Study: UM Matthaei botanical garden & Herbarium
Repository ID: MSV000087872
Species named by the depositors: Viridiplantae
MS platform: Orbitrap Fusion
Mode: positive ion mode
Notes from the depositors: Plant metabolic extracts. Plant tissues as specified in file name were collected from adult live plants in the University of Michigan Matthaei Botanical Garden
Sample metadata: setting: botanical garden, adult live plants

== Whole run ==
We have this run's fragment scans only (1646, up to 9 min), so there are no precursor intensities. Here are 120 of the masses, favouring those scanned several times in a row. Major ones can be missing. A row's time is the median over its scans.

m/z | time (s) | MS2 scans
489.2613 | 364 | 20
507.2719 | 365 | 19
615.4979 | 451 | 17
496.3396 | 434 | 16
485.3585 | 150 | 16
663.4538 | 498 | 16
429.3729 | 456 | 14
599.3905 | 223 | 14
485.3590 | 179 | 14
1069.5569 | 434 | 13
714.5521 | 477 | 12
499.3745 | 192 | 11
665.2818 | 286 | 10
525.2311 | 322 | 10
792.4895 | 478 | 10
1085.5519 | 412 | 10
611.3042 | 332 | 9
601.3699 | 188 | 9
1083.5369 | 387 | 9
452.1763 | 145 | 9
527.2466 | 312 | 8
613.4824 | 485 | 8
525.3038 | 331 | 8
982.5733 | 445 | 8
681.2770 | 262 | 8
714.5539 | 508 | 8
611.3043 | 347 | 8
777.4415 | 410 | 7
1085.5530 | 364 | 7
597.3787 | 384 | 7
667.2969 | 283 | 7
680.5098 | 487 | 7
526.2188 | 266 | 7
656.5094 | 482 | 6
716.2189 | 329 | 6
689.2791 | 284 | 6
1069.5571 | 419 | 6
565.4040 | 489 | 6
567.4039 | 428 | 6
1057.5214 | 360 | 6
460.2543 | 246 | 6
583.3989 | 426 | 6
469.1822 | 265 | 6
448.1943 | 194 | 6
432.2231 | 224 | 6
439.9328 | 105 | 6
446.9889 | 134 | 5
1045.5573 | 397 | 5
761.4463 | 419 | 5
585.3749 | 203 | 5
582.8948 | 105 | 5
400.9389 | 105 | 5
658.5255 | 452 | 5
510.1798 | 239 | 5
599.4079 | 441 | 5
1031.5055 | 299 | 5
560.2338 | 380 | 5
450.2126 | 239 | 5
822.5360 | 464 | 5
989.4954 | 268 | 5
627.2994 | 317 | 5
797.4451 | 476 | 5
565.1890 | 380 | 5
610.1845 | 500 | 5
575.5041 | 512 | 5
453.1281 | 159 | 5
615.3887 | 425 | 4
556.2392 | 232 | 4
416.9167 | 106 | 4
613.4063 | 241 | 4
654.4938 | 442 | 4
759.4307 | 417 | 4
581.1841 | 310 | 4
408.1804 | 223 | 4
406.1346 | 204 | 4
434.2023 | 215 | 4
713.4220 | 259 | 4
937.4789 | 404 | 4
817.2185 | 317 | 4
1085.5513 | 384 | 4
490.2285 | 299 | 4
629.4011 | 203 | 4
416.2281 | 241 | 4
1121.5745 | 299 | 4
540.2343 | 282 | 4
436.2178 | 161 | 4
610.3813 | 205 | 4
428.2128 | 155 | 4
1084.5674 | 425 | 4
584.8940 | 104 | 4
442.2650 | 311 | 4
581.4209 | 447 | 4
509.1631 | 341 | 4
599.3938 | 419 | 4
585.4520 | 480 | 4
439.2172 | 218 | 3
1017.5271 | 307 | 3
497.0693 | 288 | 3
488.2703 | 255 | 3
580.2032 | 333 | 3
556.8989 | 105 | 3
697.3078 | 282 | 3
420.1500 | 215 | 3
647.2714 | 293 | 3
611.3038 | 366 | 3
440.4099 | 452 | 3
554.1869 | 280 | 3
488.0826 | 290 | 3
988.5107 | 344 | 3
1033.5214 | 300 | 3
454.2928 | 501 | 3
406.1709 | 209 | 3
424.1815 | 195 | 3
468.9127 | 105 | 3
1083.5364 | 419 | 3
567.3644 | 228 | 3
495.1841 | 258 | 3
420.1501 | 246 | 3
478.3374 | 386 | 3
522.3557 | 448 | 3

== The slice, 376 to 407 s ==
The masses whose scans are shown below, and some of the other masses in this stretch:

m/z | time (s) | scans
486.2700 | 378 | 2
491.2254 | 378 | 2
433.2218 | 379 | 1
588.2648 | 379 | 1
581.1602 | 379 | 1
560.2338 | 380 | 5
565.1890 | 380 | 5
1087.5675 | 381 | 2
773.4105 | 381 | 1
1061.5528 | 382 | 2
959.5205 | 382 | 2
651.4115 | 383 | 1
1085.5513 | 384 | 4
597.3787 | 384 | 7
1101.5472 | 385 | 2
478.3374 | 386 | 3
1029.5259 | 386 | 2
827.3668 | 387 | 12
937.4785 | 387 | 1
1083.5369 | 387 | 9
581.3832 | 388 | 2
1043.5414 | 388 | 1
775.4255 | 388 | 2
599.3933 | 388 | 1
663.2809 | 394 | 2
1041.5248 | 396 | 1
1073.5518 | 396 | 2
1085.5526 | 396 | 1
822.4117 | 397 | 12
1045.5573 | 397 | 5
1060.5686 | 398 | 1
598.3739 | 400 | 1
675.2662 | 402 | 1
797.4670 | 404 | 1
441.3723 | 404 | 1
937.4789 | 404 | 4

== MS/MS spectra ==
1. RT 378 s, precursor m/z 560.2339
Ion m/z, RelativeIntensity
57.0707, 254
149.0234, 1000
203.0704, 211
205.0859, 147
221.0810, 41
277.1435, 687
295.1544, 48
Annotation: Likely formula C25H34O13 ([M+NH4]+, ion C25H38NO13+). (p = 0.97).
Annotated peaks: 57.0707 C4H9+; 149.0234 C8H5O3+; 203.0704 C12H11O3+; 205.0859 C12H13O3+; 221.0810 C12H13O4+; 277.1435 C16H21O4+; 295.1544 C16H23O5+

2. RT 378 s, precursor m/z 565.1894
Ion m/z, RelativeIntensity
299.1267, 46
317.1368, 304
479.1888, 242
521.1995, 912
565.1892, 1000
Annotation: Comes out with scan 1, and together they fit one molecule, C25H34O13, as [M+NH4]+ there and [M+Na]+ here. That would make the ion C25H34NaO13+.
Annotated peaks: 299.1267 C16H20NaO4+; 317.1368 C16H22NaO5+; 479.1888 C22H32NaO10+; 521.1995 C24H34NaO11+; 565.1892 C25H34NaO13+ (precursor)

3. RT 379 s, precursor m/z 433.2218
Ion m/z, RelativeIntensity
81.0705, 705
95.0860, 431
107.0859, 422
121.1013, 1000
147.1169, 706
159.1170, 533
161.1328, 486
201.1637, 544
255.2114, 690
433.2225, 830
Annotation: Tentative composition C24H33O7+. (p = 0.79).
Annotated peaks: 81.0705 C6H9+; 95.0860 C7H11+; 107.0859 C8H11+; 121.1013 C9H13+; 147.1169 C11H15+; 159.1170 C12H15+; 161.1328 C12H17+; 201.1637 C15H21+; 255.2114 C19H27+; 433.2225 C24H33O7+ (precursor)

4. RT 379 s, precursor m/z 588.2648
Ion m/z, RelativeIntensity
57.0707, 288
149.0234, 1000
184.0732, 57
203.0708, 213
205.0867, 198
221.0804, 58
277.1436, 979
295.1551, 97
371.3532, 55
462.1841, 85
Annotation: Tentative composition C27H42NO13+. (p = 0.55).
Annotated peaks: 57.0707 C4H9+; 149.0234 C8H5O3+; 203.0708 C12H11O3+; 205.0867 C12H13O3+; 221.0804 C12H13O4+; 277.1436 C16H21O4+; 295.1551 C16H23O5+

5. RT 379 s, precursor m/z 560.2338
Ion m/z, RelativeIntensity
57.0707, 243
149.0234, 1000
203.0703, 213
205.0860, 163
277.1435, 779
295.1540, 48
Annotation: Likely formula C25H34O13 ([M+NH4]+, ion C25H38NO13+). (p = 0.97).
Annotated peaks: 57.0707 C4H9+; 149.0234 C8H5O3+; 203.0703 C12H11O3+; 205.0860 C12H13O3+; 277.1435 C16H21O4+; 295.1540 C16H23O5+

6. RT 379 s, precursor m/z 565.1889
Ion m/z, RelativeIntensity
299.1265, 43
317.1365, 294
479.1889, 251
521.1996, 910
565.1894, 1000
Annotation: Comes out with scan 1, and together they fit one molecule, C25H34O13, as [M+NH4]+ there and [M+Na]+ here. The ion is then C25H34NaO13+.
Annotated peaks: 299.1265 C16H20NaO4+; 317.1365 C16H22NaO5+; 479.1889 C22H32NaO10+; 521.1996 C24H34NaO11+; 565.1894 C25H34NaO13+ (precursor)

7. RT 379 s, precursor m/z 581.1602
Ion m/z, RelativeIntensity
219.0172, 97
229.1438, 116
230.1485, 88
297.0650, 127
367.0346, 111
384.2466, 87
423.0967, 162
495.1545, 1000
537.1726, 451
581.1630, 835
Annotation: Tentative composition C25H34KO13+. This ion alone may not settle the call.

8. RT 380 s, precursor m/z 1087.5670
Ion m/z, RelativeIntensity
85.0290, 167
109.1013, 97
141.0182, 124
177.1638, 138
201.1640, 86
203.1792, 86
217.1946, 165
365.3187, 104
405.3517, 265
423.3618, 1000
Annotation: Likely formula C54H88O23 ([M+H-H2O]+, ion C54H87O22+). (p = 0.90).
Annotated peaks: 85.0290 C4H5O2+; 109.1013 C8H13+; 141.0182 C6H5O4+; 177.1638 C13H21+; 201.1640 C15H21+; 203.1792 C15H23+; 217.1946 C16H25+; 405.3517 C30H45+; 423.3618 C30H47O+
Possible structures for C54H88O23 [M+H-H2O]+ (probability): 0.20 Primulic acid, CC1OC(OC2C(OC3CCC4(C)C(CCC5(C)C4CC=C4C6CC(C)(C)CCC6(CO)C(O)CC45C)C3(C)C)OC(C(=O)O)C(OC3OC(COC4OC(CO)C(O)C(O)C4O)C(O)C(O)C3O)C2O)C(O)C(O)C1O; 0.80 not listed

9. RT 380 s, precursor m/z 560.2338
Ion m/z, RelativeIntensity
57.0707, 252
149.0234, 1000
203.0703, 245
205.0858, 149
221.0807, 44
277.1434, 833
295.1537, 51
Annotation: Likely formula C25H34O13 ([M+NH4]+, ion C25H38NO13+). (p = 0.96).
Annotated peaks: 57.0707 C4H9+; 149.0234 C8H5O3+; 203.0703 C12H11O3+; 205.0858 C12H13O3+; 221.0807 C12H13O4+; 277.1434 C16H21O4+; 295.1537 C16H23O5+

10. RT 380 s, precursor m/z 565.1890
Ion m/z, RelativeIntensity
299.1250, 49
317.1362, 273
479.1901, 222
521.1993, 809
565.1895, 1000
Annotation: Appears at about the same time as scan 1, and the two masses fit one molecule, C25H34O13, as [M+NH4]+ there and [M+Na]+ here. So this ion is probably C25H34NaO13+.
Annotated peaks: 299.1250 C16H20NaO4+; 317.1362 C16H22NaO5+; 479.1901 C22H32NaO10+; 521.1993 C24H34NaO11+; 565.1895 C25H34NaO13+ (precursor)

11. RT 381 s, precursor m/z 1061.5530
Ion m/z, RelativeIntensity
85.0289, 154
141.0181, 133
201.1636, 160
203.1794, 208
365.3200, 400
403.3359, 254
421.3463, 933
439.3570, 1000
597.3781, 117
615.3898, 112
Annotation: Likely formula C52H84O22 ([M+H]+, ion C52H85O22+). (p = 0.92).
Annotated peaks: 85.0289 C4H5O2+; 141.0181 C6H5O4+; 201.1636 C15H21+; 203.1794 C15H23+; 365.3200 C27H41+; 403.3359 C30H43+; 421.3463 C30H45O+; 439.3570 C30H47O2+; 597.3781 C36H53O7+; 615.3898 C36H55O8+

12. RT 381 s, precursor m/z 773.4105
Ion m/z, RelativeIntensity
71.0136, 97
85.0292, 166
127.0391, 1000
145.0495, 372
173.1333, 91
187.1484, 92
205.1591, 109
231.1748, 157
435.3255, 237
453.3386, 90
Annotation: Tentative composition C42H61O13+. (p = 0.70).
Annotated peaks: 71.0136 C3H3O2+; 85.0292 C4H5O2+; 127.0391 C6H7O3+; 145.0495 C6H9O4+; 173.1333 C13H17+; 187.1484 C14H19+; 205.1591 C14H21O+; 231.1748 C16H23O+; 435.3255 C30H43O2+; 453.3386 C30H45O3+

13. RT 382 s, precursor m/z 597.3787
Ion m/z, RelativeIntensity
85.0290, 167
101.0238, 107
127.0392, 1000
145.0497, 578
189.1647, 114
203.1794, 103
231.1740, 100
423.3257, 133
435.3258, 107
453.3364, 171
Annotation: Tentative composition C36H53O7+. (p = 0.79).
Annotated peaks: 85.0290 C4H5O2+; 101.0238 C4H5O3+; 127.0392 C6H7O3+; 145.0497 C6H9O4+; 189.1647 C14H21+; 203.1794 C15H23+; 231.1740 C16H23O+; 423.3257 C29H43O2+; 435.3258 C30H43O2+; 453.3364 C30H45O3+

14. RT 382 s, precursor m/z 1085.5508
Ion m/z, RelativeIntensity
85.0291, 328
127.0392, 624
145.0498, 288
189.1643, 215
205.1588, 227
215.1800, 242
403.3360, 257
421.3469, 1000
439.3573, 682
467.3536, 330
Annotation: Composition C54H85O22+; not identified further. (p = 0.99). Class: Prenol lipids.
Annotated peaks: 85.0291 C4H5O2+; 127.0392 C6H7O3+; 145.0498 C6H9O4+; 189.1643 C14H21+; 205.1588 C14H21O+; 215.1800 C16H23+; 403.3360 C30H43+; 421.3469 C30H45O+; 439.3573 C30H47O2+; 467.3536 C31H47O3+

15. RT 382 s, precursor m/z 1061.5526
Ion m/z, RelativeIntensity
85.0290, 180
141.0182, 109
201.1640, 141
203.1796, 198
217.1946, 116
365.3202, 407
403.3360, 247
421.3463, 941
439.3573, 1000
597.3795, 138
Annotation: Likely formula C52H84O22 ([M+H]+, ion C52H85O22+). (p = 0.93).
Annotated peaks: 85.0290 C4H5O2+; 141.0182 C6H5O4+; 201.1640 C15H21+; 203.1796 C15H23+; 217.1946 C16H25+; 365.3202 C27H41+; 403.3360 C30H43+; 421.3463 C30H45O+; 439.3573 C30H47O2+; 597.3795 C36H53O7+

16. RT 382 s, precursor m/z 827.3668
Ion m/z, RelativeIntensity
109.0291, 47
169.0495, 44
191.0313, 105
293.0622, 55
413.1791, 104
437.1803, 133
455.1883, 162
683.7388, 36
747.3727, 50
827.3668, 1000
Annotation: Likely formula C38H60O18 ([M+Na]+, ion C38H60NaO18+). (p = 0.82).
Annotated peaks: 109.0291 C6H5O2+; 169.0495 C8H9O4+; 191.0313 C8H8NaO4+; 413.1791 C18H30NaO9+; 455.1883 C20H32NaO10+; 827.3668 C38H60NaO18+ (precursor)

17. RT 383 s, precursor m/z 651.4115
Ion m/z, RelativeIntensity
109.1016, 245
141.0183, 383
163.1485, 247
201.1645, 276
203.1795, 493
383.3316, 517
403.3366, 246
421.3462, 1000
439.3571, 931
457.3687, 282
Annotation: [M+H]+ of C36H58O10; a weak lead is soyasapogenol A 3-O-beta-glucuronide, CC1(C)CC2C3=CCC4C5(C)CCC(OC6OC(C(=O)O)C(O)C(O)C6O)C(C)(CO)C5CCC4(C)C3(C)CCC2(C)C(O)C1O or something close to it. (p = 0.51).
Annotated peaks: 109.1016 C8H13+; 141.0183 C6H5O4+; 163.1485 C12H19+; 201.1645 C15H21+; 203.1795 C15H23+; 383.3316 C27H43O+; 421.3462 C30H45O+; 439.3571 C30H47O2+; 457.3687 C30H49O3+
Possible structures for C36H58O10 [M+H]+ (probability): 0.28 soyasapogenol A 3-O-beta-glucuronide, CC1(C)CC2C3=CCC4C5(C)CCC(OC6OC(C(=O)O)C(O)C(O)C6O)C(C)(CO)C5CCC4(C)C3(C)CCC2(C)C(O)C1O; 0.72 not listed

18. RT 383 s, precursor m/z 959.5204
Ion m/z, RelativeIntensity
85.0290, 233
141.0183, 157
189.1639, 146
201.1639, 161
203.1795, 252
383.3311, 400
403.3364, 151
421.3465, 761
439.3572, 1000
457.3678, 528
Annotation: Likely formula C48H78O19 ([M+H]+, ion C48H79O19+). (p = 0.96).
Annotated peaks: 85.0290 C4H5O2+; 141.0183 C6H5O4+; 189.1639 C14H21+; 201.1639 C15H21+; 203.1795 C15H23+; 383.3311 C27H43O+; 403.3364 C30H43+; 421.3465 C30H45O+; 439.3572 C30H47O2+; 457.3678 C30H49O3+
Possible structures for C48H78O19 [M+H]+ (probability): 0.20 CC1OC(OC2C(OC3C(OC4CCC5(C)C(CCC6(C)C5CC=C5C7CC(C)(CO)CC(O)C7(C)CCC56C)C4(C)CO)OC(C(=O)O)C(O)C3O)OC(CO)C(O)C2O)C(O)C(O)C1O; 0.10 soyasaponin A3, CC1OC(OC2C(OC3C(OC4CCC5(C)C(CCC6(C)C5CC=C5C7CC(C)(C)C(O)C(O)C7(C)CCC56C)C4(C)CO)OC(C(=O)O)C(O)C3O)OC(CO)C(O)C2O)C(O)C(O)C1O; 0.70 not listed

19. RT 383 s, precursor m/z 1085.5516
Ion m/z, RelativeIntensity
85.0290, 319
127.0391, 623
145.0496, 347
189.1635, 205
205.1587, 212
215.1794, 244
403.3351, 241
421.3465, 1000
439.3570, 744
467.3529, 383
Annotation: Composition C54H85O22+; not identified further. (p = 0.99). Class: Prenol lipids.
Annotated peaks: 85.0290 C4H5O2+; 127.0391 C6H7O3+; 145.0496 C6H9O4+; 189.1635 C14H21+; 205.1587 C14H21O+; 215.1794 C16H23+; 403.3351 C30H43+; 421.3465 C30H45O+; 439.3570 C30H47O2+; 467.3529 C31H47O3+

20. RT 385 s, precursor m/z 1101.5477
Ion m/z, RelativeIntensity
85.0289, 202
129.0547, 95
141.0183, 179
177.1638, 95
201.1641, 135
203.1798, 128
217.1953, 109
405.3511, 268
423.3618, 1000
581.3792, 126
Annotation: Composition C54H85O23+; not identified further. (p = 0.92). Class: Prenol lipids.
Annotated peaks: 85.0289 C4H5O2+; 129.0547 C6H9O3+; 141.0183 C6H5O4+; 177.1638 C13H21+; 201.1641 C15H21+; 203.1798 C15H23+; 217.1953 C16H25+; 405.3511 C30H45+; 423.3618 C30H47O+

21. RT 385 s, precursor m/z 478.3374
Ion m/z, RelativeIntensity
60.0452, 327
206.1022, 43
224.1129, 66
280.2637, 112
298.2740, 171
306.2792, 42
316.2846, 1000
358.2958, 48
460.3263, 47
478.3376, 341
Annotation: A weak lead: HexCer 18:0;O2, C24H47NO8, [M+H]+. (p = 0.62).
Annotated peaks: 60.0452 C2H6NO+; 206.1022 C8H16NO5+; 224.1129 C8H18NO6+; 280.2637 C18H34NO+; 298.2740 C18H36NO2+; 316.2846 C18H38NO3+; 358.2958 C20H40NO4+; 460.3263 C24H46NO7+; 478.3376 C24H48NO8+ (precursor)

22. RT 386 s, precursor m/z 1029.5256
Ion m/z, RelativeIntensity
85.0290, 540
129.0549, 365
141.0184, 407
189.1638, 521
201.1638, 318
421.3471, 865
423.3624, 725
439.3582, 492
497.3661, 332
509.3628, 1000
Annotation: [M+H]+ of C51H80O21; probably Pisumsaponin I, CC1OC(OC2C(OC3C(OC4CCC5(C)C(CCC6(C)C5CC=C5C7CC(C)(C)CC(OC(=O)CC(=O)O)C7(C)CCC56C)C4(C)CO)OC(C(=O)O)C(O)C3O)OC(CO)C(O)C2O)C(O)C(O)C1O or a near isomer. (p = 0.76).
Annotated peaks: 85.0290 C4H5O2+; 129.0549 C6H9O3+; 141.0184 C6H5O4+; 189.1638 C14H21+; 201.1638 C15H21+; 421.3471 C30H45O+; 423.3624 C30H47O+; 439.3582 C30H47O2+; 509.3628 C33H49O4+

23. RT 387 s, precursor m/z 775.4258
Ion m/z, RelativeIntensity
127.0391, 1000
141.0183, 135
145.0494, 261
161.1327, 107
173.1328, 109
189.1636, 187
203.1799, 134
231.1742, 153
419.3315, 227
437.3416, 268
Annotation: Tentative composition C42H63O13+. (p = 0.79).
Annotated peaks: 127.0391 C6H7O3+; 141.0183 C6H5O4+; 145.0494 C6H9O4+; 161.1327 C12H17+; 173.1328 C13H17+; 189.1636 C14H21+; 203.1799 C15H23+; 231.1742 C16H23O+; 419.3315 C30H43O+; 437.3416 C30H45O2+

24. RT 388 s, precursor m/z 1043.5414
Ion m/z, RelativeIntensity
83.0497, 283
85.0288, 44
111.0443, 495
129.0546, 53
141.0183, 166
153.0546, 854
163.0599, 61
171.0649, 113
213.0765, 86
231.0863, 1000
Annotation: Composition C52H83O21+; not identified further. (p = 0.98).
Annotated peaks: 83.0497 C5H7O+; 85.0288 C4H5O2+; 111.0443 C6H7O2+; 129.0546 C6H9O3+; 141.0183 C6H5O4+; 153.0546 C8H9O3+; 163.0599 C6H11O5+; 171.0649 C8H11O4+; 213.0765 C10H13O5+; 231.0863 C10H15O6+

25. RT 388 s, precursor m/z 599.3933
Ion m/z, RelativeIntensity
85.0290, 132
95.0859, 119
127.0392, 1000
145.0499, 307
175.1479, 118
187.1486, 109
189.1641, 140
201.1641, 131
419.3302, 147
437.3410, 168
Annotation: Likely formula C36H54O7 ([M+H]+, ion C36H55O7+). (p = 0.70).
Annotated peaks: 85.0290 C4H5O2+; 95.0859 C7H11+; 127.0392 C6H7O3+; 145.0499 C6H9O4+; 175.1479 C13H19+; 187.1486 C14H19+; 189.1641 C14H21+; 201.1641 C15H21+; 419.3302 C30H43O+; 437.3410 C30H45O2+

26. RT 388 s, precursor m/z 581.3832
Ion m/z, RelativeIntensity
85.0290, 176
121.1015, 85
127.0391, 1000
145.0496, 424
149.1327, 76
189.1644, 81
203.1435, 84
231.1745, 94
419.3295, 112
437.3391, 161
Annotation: Appears at about the same time as scan 25, and the two masses fit one molecule, C36H54O7, as [M+H]+ there and [M+H-H2O]+ here. So this ion is probably C36H53O6+.
Annotated peaks: 85.0290 C4H5O2+; 121.1015 C9H13+; 127.0391 C6H7O3+; 145.0496 C6H9O4+; 149.1327 C11H17+; 189.1644 C14H21+; 203.1435 C14H19O+; 231.1745 C16H23O+

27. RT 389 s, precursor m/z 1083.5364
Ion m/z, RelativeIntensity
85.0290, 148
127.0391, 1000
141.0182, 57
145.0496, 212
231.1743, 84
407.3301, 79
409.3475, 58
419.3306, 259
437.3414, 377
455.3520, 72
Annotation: Tentative composition C54H83O22+. (p = 0.86). Class: Prenol lipids.
Annotated peaks: 85.0290 C4H5O2+; 127.0391 C6H7O3+; 141.0182 C6H5O4+; 145.0496 C6H9O4+; 231.1743 C16H23O+; 407.3301 C29H43O+; 409.3475 C29H45O+; 419.3306 C30H43O+; 437.3414 C30H45O2+; 455.3520 C30H47O3+

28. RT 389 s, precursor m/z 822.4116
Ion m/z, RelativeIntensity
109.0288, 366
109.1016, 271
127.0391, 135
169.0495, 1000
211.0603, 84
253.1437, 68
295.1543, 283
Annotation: Likely formula C38H60O18 ([M+NH4]+, ion C38H64NO18+). (p = 0.93).
Annotated peaks: 109.0288 C6H5O2+; 109.1016 C8H13+; 127.0391 C6H7O3+; 169.0495 C8H9O4+; 211.0603 C10H11O5+; 253.1437 C14H21O4+; 295.1543 C16H23O5+

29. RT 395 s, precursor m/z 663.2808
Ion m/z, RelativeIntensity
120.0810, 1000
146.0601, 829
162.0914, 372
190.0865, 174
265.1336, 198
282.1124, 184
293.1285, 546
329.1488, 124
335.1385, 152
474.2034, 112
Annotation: Likely formula C38H38N4O7 ([M+H]+, ion C38H39N4O7+). (p = 0.85).
Annotated peaks: 120.0810 C8H10N+; 146.0601 C9H8NO+; 162.0914 C10H12NO+; 190.0865 C11H12NO2+; 265.1336 C17H17N2O+; 282.1124 C17H16NO3+; 293.1285 C18H17N2O2+; 329.1488 C18H21N2O4+; 335.1385 C20H19N2O3+; 474.2034 C27H28N3O5+

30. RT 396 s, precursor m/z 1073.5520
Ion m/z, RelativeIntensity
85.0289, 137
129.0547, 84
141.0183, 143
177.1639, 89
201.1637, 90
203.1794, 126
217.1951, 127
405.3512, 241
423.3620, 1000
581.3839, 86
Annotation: [M+H]+ of C53H84O22; probably CC1OC(OC2C(O)COC(OC3C(OC4CCC5(C)C(CCC6(C)C5CC=C5C7CC(C)(C)CCC7(C(=O)OC7OC(CO)C(O)C(O)C7O)CCC56C)C4(C)C)OC(C(=O)O)C(O)C3O)C2O)C(O)C(O)C1O or a near isomer. (p = 0.71).
Annotated peaks: 85.0289 C4H5O2+; 129.0547 C6H9O3+; 141.0183 C6H5O4+; 177.1639 C13H21+; 201.1637 C15H21+; 203.1794 C15H23+; 217.1951 C16H25+; 405.3512 C30H45+; 423.3620 C30H47O+

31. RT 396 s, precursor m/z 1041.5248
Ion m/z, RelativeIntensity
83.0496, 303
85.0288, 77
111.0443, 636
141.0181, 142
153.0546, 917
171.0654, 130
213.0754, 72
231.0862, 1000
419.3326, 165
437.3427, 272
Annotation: Likely formula C52H80O21 ([M+H]+, ion C52H81O21+). (p = 0.72).
Annotated peaks: 83.0496 C5H7O+; 85.0288 C4H5O2+; 111.0443 C6H7O2+; 141.0181 C6H5O4+; 153.0546 C8H9O3+; 171.0654 C8H11O4+; 213.0754 C10H13O5+; 231.0862 C10H15O6+; 419.3326 C30H43O+; 437.3427 C30H45O2+

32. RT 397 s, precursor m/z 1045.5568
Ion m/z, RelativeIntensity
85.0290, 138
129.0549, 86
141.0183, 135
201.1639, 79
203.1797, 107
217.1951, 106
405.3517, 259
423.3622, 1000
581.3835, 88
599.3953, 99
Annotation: Likely formula C52H84O21 ([M+H]+, ion C52H85O21+). (p = 0.90).
Annotated peaks: 85.0290 C4H5O2+; 129.0549 C6H9O3+; 141.0183 C6H5O4+; 201.1639 C15H21+; 203.1797 C15H23+; 217.1951 C16H25+; 405.3517 C30H45+; 423.3622 C30H47O+; 581.3835 C36H53O6+; 599.3953 C36H55O7+

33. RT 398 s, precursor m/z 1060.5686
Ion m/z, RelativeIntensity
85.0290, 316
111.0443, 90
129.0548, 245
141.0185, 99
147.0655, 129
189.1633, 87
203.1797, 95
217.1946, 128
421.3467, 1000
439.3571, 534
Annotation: Likely formula C52H82O21 ([M+NH4]+, ion C52H86NO21+). (p = 0.78). Class: Prenol lipids.
Annotated peaks: 85.0290 C4H5O2+; 111.0443 C6H7O2+; 129.0548 C6H9O3+; 141.0185 C6H5O4+; 147.0655 C6H11O4+; 189.1633 C14H21+; 203.1797 C15H23+; 217.1946 C16H25+; 421.3467 C30H45O+; 439.3571 C30H47O2+

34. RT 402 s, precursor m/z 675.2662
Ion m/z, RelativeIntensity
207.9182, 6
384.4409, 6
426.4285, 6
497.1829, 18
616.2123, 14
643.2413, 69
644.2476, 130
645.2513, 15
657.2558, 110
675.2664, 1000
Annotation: Precursor loses H2O to 657.2558, CH4O to 643.2413. Ranked ion formulas (unconfirmed): C34H43O14+, score 0.72; C35H39N4O10+, score 0.09. Top candidate: [M+H]+ of C34H42O14. Assuming C34H43O14+: peaks explained: 657.2558 C34H41O13+, 643.2413 C33H39O13+, 497.1829 C27H29O9+.

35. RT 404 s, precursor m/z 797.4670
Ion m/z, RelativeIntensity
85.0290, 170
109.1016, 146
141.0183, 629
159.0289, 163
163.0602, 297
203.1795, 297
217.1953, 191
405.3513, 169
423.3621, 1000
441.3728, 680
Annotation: [M+H]+ of C42H68O14; a weak lead is Soyasaponin III, CC1(C)CC(O)C2(C)CCC3(C)C(=CCC4C5(C)CCC(OC6OC(C(=O)O)C(O)C(O)C6OC6OC(CO)C(O)C(O)C6O)C(C)(CO)C5CCC43C)C2C1 or something close to it. (p = 0.66). Class: Prenol lipids.
Annotated peaks: 85.0290 C4H5O2+; 109.1016 C8H13+; 141.0183 C6H5O4+; 159.0289 C6H7O5+; 163.0602 C6H11O5+; 203.1795 C15H23+; 217.1953 C16H25+; 405.3513 C30H45+; 423.3621 C30H47O+; 441.3728 C30H49O2+

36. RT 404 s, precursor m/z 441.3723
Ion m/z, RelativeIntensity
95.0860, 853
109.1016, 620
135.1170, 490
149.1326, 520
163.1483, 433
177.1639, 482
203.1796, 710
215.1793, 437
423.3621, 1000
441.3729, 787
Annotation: Composition C30H49O2+; not identified further. (p = 1.00). Class: Prenol lipids.
Annotated peaks: 95.0860 C7H11+; 109.1016 C8H13+; 135.1170 C10H15+; 149.1326 C11H17+; 163.1483 C12H19+; 177.1639 C13H21+; 203.1796 C15H23+; 215.1793 C16H23+; 423.3621 C30H47O+; 441.3729 C30H49O2+ (precursor)

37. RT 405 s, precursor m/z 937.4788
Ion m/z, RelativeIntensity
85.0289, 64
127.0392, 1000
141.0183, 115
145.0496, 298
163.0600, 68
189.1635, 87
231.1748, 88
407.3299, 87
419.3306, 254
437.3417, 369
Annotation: Tentative composition C48H73O18+. (p = 0.81).
Annotated peaks: 85.0289 C4H5O2+; 127.0392 C6H7O3+; 141.0183 C6H5O4+; 145.0496 C6H9O4+; 163.0600 C6H11O5+; 189.1635 C14H21+; 231.1748 C16H23O+; 407.3299 C29H43O+; 419.3306 C30H43O+; 437.3417 C30H45O2+

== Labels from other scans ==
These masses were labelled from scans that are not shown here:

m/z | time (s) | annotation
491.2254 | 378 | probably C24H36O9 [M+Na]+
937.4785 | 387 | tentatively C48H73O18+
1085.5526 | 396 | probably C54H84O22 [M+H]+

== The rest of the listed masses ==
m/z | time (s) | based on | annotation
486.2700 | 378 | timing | probably [M+NH4]+ of the molecule that gives 491.2254 (C24H36O9)
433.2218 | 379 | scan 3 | tentatively C24H33O7+
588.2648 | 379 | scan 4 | tentatively C27H42NO13+
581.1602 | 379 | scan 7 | tentatively C25H34KO13+
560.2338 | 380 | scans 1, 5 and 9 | probably C25H34O13 [M+NH4]+
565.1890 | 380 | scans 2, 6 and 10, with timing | probably [M+Na]+ of the molecule that gives 560.2338 (C25H34O13)
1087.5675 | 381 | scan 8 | probably C54H88O23 [M+H-H2O]+
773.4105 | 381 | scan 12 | tentatively C42H61O13+
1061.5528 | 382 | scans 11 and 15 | probably C52H84O22 [M+H]+
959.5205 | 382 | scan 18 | probably C48H78O19 [M+H]+
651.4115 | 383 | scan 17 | tentatively soyasapogenol A 3-O-beta-glucuronide or an isomer, C36H58O10 [M+H]+
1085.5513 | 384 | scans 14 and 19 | C54H85O22+
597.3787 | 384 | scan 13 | tentatively C36H53O7+
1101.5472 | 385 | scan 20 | C54H85O23+
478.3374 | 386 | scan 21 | tentatively HexCer 18:0;O2, C24H47NO8 [M+H]+
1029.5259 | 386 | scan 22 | likely Pisumsaponin I or an isomer, C51H80O21 [M+H]+
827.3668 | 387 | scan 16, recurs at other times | probably C38H60O18 [M+Na]+ (perhaps background, or a peak's tail)
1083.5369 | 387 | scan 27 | tentatively C54H83O22+
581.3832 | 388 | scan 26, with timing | probably [M+H-H2O]+ of the molecule that gives 599.3933 (C36H54O7)
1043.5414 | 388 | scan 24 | C52H83O21+
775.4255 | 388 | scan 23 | tentatively C42H63O13+
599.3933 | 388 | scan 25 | probably C36H54O7 [M+H]+
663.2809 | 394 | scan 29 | probably C38H38N4O7 [M+H]+
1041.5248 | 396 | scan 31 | probably C52H80O21 [M+H]+
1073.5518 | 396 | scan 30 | likely CC1OC(OC2C(O)COC(OC3C(OC4CCC5(C)C(CCC6(C)C5CC=C5C7CC(C)(C)CCC7(C(=O)OC7OC(CO)C(O)C(O)C7O)CCC56C)C4(C)C)OC(C(=O)O)C(O)C3O)C2O)C(O)C(O)C1O or an isomer, C53H84O22 [M+H]+
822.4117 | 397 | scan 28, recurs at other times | probably C38H60O18 [M+NH4]+ (perhaps background, or a peak's tail)
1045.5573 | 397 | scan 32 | probably C52H84O21 [M+H]+
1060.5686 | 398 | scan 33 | probably C52H82O21 [M+NH4]+
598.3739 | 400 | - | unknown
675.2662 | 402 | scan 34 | unknown
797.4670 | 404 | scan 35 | tentatively Soyasaponin III or an isomer, C42H68O14 [M+H]+
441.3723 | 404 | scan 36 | C30H49O2+
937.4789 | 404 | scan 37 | tentatively C48H73O18+

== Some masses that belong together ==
- At 378 s, 2 masses probably come from one molecule, C24H36O9: 491.2254 [M+Na]+ and 486.2700 [M+NH4]+.
- At 380 s, 2 masses probably come from one molecule, C25H34O13: 560.2338 [M+NH4]+ and 565.1890 [M+Na]+.
- At 388 s, 2 masses probably come from one molecule, C36H54O7: 599.3933 [M+H]+ and 581.3832 [M+H-H2O]+.